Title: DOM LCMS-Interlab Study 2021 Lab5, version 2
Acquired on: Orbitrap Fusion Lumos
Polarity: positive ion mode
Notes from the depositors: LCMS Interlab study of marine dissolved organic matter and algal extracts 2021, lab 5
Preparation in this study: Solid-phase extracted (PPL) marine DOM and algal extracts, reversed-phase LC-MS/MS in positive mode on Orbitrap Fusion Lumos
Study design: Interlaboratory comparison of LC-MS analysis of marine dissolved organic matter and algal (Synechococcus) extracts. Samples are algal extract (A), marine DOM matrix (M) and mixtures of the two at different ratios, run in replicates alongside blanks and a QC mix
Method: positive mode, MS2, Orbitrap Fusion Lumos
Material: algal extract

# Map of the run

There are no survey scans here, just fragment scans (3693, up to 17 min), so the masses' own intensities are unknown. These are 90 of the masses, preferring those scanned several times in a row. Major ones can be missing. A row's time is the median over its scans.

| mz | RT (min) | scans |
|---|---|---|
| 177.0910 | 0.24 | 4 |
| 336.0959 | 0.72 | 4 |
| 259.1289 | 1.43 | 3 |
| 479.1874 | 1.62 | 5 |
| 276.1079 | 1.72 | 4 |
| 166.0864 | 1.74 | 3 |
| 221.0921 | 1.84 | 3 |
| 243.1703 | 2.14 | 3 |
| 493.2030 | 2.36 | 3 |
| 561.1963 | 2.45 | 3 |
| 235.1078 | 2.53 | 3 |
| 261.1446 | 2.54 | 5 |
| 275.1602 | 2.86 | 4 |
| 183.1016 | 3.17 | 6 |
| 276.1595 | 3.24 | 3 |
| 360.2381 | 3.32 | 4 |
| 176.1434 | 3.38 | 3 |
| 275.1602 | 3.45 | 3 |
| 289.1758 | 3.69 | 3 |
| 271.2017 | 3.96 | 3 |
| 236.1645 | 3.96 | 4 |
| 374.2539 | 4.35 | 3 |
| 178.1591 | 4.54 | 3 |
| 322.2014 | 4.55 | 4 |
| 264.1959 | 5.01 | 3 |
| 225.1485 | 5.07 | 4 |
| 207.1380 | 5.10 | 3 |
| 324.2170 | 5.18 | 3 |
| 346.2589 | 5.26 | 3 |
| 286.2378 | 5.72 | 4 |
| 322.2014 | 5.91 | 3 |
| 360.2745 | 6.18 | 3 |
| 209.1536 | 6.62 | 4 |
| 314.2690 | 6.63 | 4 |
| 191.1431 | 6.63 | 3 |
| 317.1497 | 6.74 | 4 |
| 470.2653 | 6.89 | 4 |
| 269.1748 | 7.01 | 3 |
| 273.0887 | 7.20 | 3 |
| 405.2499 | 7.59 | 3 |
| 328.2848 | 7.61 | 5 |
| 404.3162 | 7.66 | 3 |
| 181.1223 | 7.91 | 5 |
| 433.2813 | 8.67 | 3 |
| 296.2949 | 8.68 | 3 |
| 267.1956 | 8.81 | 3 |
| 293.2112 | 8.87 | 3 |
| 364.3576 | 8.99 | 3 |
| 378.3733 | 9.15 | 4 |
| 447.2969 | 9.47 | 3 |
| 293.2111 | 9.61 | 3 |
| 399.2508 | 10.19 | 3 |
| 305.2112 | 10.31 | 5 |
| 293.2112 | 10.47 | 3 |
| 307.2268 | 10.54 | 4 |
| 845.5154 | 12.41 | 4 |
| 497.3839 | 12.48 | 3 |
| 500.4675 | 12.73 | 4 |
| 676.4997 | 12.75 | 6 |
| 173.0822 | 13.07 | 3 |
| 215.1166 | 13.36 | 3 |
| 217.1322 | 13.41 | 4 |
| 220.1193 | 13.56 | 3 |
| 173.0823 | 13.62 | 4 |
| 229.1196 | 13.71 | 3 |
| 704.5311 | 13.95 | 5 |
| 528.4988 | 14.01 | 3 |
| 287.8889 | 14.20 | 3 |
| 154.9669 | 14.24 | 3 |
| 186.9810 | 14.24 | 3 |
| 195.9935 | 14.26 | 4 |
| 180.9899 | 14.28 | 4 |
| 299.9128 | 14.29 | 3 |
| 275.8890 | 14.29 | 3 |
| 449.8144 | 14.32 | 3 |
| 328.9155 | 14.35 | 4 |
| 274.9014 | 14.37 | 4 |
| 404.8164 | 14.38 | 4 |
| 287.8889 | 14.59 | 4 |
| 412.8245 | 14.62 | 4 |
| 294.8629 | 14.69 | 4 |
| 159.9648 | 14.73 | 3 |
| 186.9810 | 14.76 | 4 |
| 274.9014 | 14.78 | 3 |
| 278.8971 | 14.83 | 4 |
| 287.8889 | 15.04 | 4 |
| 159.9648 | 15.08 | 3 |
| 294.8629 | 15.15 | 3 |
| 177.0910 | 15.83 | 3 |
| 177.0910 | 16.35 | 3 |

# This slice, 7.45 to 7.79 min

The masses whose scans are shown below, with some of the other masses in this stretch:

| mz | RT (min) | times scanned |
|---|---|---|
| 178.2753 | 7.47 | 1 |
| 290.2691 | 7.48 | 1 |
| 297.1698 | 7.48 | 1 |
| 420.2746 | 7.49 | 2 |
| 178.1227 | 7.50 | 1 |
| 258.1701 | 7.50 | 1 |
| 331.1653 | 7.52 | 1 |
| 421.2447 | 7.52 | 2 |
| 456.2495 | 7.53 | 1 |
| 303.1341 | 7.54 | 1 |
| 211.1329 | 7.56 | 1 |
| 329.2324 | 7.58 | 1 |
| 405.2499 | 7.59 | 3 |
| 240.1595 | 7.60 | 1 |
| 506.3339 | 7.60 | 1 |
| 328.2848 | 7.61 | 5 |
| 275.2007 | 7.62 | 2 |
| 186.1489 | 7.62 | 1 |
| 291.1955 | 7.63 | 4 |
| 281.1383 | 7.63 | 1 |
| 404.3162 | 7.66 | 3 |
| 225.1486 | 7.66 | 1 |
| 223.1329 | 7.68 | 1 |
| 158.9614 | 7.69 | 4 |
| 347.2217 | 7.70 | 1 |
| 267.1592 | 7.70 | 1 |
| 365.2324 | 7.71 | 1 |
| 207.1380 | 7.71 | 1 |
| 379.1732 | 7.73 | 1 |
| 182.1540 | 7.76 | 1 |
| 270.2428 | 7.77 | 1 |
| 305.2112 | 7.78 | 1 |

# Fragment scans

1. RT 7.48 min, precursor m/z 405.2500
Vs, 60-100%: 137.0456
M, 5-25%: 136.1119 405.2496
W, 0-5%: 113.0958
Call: Ion C21H33N4O4+, likely [M+H]+ of C21H32N4O4; structure open. Confidence 0.79.
Ranked candidates for C21H32N4O4 [M+H]+: O=C(O)CCCCCCCCCCCCCCC(=O)n1cnc2c(=O)[nH]cnc21 (in silico) (0.07) | CCCCCCC(C(=O)CCCCCCCC(=O)O)n1cnc2c(=O)[nH]cnc21 (in silico) (0.03) | not listed (0.90)

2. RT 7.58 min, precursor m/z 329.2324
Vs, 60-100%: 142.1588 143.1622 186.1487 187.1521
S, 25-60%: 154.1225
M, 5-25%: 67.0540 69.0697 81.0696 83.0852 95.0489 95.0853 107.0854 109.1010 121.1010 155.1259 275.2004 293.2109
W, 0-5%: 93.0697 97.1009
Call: Tentative composition C18H33O5+. The call may need more than this one scan. Much of the strong signal is not assigned to this ion.

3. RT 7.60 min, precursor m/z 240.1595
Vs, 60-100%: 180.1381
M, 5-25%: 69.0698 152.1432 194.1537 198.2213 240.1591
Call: Fragment formulas: 194.1537 C12H20NO+, 180.1381 C11H18NO+, 152.1432 C10H18N+, 69.0698 C5H9+. Composition C13H22NO3+; not identified further. Confidence 1.00.

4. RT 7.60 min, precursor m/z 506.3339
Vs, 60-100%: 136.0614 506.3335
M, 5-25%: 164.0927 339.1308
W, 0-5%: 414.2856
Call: Formula candidates: C26H44N5O5+ 0.13. Small ions: 164.0927 C7H10N5+, 136.0614 C5H6N5+.

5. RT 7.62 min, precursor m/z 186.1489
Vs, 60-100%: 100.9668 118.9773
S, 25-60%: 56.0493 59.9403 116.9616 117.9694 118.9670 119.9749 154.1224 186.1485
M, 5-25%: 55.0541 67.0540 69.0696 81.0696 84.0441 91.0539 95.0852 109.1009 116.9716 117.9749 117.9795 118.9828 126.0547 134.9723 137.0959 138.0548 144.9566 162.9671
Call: Fragments: 154.1224 C9H16NO+, 109.1009 C8H13+, 56.0493 C3H6N+. Ion C10H20NO2+, likely [M+H]+ of C10H19NO2; structure open. Much of the strong signal is not assigned to this ion.

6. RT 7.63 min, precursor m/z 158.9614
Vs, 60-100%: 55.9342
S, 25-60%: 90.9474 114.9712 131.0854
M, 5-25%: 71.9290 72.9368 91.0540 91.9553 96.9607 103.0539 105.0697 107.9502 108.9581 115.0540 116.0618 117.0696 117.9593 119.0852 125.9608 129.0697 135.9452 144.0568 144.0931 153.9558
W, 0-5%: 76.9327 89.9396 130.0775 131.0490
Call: Reads as salt cluster ion. Confidence 0.80.

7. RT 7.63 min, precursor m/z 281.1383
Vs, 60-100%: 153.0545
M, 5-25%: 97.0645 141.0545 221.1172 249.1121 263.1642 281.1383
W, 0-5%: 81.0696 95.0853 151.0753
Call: Fragments: 249.1121 C14H17O4+, 221.1172 C13H17O3+, 153.0545 C8H9O3+, 151.0753 C9H11O2+, 141.0545 C7H9O3+, 97.0645 C6H9O+. Ion C15H21O5+, likely [M+H]+ of C15H20O5; structure open. Confidence 0.85.

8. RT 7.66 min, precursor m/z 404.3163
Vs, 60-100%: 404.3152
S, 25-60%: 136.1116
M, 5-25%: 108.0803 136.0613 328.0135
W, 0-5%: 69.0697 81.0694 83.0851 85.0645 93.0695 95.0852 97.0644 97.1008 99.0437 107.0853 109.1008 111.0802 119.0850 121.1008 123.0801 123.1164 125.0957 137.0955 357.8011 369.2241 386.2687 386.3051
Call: Ion C25H42NO3+, likely [M+H]+ of C25H41NO3; structure open. Confidence 0.73.

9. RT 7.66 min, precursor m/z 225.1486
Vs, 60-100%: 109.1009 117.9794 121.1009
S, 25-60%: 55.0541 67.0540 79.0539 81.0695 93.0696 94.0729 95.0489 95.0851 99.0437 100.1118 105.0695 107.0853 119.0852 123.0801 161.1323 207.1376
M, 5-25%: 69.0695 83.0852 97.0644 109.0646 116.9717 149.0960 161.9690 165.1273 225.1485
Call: Ion C13H21O3+, likely [M+H]+ of C13H20O3; structure open. Confidence 0.85.
Ranked candidates for C13H20O3 [M+H]+: Methyl jasmonate, CCC=CCC1C(=O)CCC1CC(=O)OC (0.12) | not listed (0.88)

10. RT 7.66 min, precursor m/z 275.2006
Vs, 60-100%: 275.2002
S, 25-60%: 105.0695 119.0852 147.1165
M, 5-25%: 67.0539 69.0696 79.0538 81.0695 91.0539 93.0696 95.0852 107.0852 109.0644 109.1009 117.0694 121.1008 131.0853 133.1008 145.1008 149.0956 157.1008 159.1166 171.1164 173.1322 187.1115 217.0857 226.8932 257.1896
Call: Fragments: 159.1166 C12H15+, 147.1165 C11H15+, 133.1008 C10H13+, 119.0852 C9H11+, 105.0695 C8H9+, 95.0852 C7H11+. Composition C18H27O2+; not identified further. Confidence 1.00. Likely class: Fatty Acyls.

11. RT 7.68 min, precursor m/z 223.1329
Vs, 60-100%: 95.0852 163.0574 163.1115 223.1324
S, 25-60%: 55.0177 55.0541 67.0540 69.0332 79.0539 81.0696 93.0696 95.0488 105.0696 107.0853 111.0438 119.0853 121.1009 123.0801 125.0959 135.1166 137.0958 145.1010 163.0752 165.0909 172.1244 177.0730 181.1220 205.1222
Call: Fragments: 163.1115 C11H15O+, 125.0959 C8H13O+, 121.1009 C9H13+, 107.0853 C8H11+, 95.0852 C7H11+, 93.0696 C7H9+. Composition C13H19O3+; not identified further. Confidence 1.00.

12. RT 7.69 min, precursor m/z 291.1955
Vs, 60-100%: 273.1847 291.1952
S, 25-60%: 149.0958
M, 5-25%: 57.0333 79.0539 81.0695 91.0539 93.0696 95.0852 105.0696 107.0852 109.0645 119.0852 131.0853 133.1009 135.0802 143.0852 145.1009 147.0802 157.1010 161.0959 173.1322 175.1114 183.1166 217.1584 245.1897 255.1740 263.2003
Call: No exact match. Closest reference: FA 18:2;O3 ([M+H-2H2O]+ 293.2111), shifted by -2.0157 (-H2). Ion formula C18H27O3+. Treat the relationship as a lead only.

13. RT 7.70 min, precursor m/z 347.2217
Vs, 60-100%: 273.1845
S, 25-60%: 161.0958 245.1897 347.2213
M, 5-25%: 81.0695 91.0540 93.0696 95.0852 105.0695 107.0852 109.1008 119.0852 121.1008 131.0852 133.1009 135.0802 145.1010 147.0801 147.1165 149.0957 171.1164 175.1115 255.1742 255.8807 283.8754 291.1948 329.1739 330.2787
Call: Composition C21H31O4+; not identified further. Confidence 1.00.

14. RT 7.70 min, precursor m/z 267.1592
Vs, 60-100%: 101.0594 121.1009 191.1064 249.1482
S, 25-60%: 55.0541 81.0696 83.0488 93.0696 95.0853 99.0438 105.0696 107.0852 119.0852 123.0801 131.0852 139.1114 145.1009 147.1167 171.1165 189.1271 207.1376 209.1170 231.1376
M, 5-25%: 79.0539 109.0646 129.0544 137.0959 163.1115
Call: Fragment formulas: 249.1482 C15H21O3+, 191.1064 C12H15O2+, 121.1009 C9H13+, 101.0594 C5H9O2+. Composition C15H23O4+; not identified further. Confidence 1.00.

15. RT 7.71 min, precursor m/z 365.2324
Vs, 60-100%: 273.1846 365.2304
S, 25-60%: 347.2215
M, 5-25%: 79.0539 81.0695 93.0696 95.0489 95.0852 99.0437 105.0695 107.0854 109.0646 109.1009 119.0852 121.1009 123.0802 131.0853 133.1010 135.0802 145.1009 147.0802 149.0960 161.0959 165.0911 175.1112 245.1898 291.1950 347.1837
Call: Composition C21H33O5+; not identified further. Confidence 1.00.

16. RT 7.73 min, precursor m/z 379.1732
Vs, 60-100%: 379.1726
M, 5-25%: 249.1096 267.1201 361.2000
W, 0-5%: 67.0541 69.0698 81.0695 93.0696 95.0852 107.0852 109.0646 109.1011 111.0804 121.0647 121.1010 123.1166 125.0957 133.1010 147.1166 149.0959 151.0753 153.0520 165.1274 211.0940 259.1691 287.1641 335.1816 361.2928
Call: Assigned product ions: 267.1201 C12H20NaO5+, 249.1096 C12H18NaO4+. Ion C18H28NaO7+, likely [M+Na]+ of C18H28O7; structure open. Confidence 0.97.

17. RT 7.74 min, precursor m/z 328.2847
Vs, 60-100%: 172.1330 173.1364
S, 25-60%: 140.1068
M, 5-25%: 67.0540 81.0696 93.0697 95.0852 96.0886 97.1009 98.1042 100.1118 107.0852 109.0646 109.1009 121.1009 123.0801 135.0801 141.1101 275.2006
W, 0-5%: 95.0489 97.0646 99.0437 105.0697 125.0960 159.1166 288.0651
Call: Peaks explained: 172.1330 C9H18NO2+, 97.1009 C7H13+, 95.0852 C7H11+. Composition C19H38NO3+; not identified further. Confidence 0.98.

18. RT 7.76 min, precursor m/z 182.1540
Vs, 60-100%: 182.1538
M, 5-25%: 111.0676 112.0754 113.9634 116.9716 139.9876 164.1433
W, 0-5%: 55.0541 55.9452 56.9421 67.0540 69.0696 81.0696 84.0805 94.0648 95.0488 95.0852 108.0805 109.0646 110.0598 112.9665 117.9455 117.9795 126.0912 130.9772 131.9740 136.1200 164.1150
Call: Ion C11H20NO+, likely [M+H]+ of C11H19NO; structure open. Confidence 0.93.

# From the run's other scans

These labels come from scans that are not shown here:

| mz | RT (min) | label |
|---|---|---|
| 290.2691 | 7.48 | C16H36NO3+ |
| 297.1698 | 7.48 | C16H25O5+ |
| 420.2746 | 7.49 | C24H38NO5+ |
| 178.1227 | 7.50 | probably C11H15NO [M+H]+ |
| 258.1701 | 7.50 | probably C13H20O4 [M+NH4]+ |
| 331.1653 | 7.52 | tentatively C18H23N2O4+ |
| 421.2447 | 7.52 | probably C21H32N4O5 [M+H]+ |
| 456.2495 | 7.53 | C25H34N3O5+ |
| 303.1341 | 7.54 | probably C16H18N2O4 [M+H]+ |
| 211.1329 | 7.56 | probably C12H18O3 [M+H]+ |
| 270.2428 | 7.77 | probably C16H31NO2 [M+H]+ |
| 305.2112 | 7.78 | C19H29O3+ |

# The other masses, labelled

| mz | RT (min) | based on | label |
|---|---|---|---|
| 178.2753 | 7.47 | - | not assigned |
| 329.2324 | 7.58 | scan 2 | tentatively C18H33O5+ (the spectrum may be mixed) |
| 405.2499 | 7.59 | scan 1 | probably C21H32N4O4 [M+H]+ |
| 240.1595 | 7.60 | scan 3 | C13H22NO3+ |
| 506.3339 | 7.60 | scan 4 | not assigned |
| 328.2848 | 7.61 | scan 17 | C19H38NO3+ |
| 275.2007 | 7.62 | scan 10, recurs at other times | C18H27O2+ (perhaps background, or a peak's tail) |
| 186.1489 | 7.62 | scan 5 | probably C10H19NO2 [M+H]+ (the spectrum may be mixed) |
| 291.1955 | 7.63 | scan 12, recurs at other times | C18H27O3+ (perhaps background, or a peak's tail) |
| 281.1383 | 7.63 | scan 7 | probably C15H20O5 [M+H]+ |
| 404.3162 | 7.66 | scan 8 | probably C25H41NO3 [M+H]+ |
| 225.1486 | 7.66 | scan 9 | probably C13H20O3 [M+H]+ |
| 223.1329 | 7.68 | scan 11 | C13H19O3+ |
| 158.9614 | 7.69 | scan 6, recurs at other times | probably a salt cluster ion (perhaps background, or a peak's tail) |
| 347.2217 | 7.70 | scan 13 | C21H31O4+ |
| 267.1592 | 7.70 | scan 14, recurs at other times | C15H23O4+ (perhaps background, or a peak's tail) |
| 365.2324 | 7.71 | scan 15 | C21H33O5+ |
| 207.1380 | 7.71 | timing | probably [M+H-H2O]+ of the molecule that gives 225.1486 (C13H20O3) |
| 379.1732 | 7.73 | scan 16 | probably C18H28O7 [M+Na]+ |
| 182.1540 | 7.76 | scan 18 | probably C11H19NO [M+H]+ |

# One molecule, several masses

- At 7.66 min, 2 masses probably come from one molecule, C13H20O3: 225.1486 [M+H]+ and 207.1380 [M+H-H2O]+.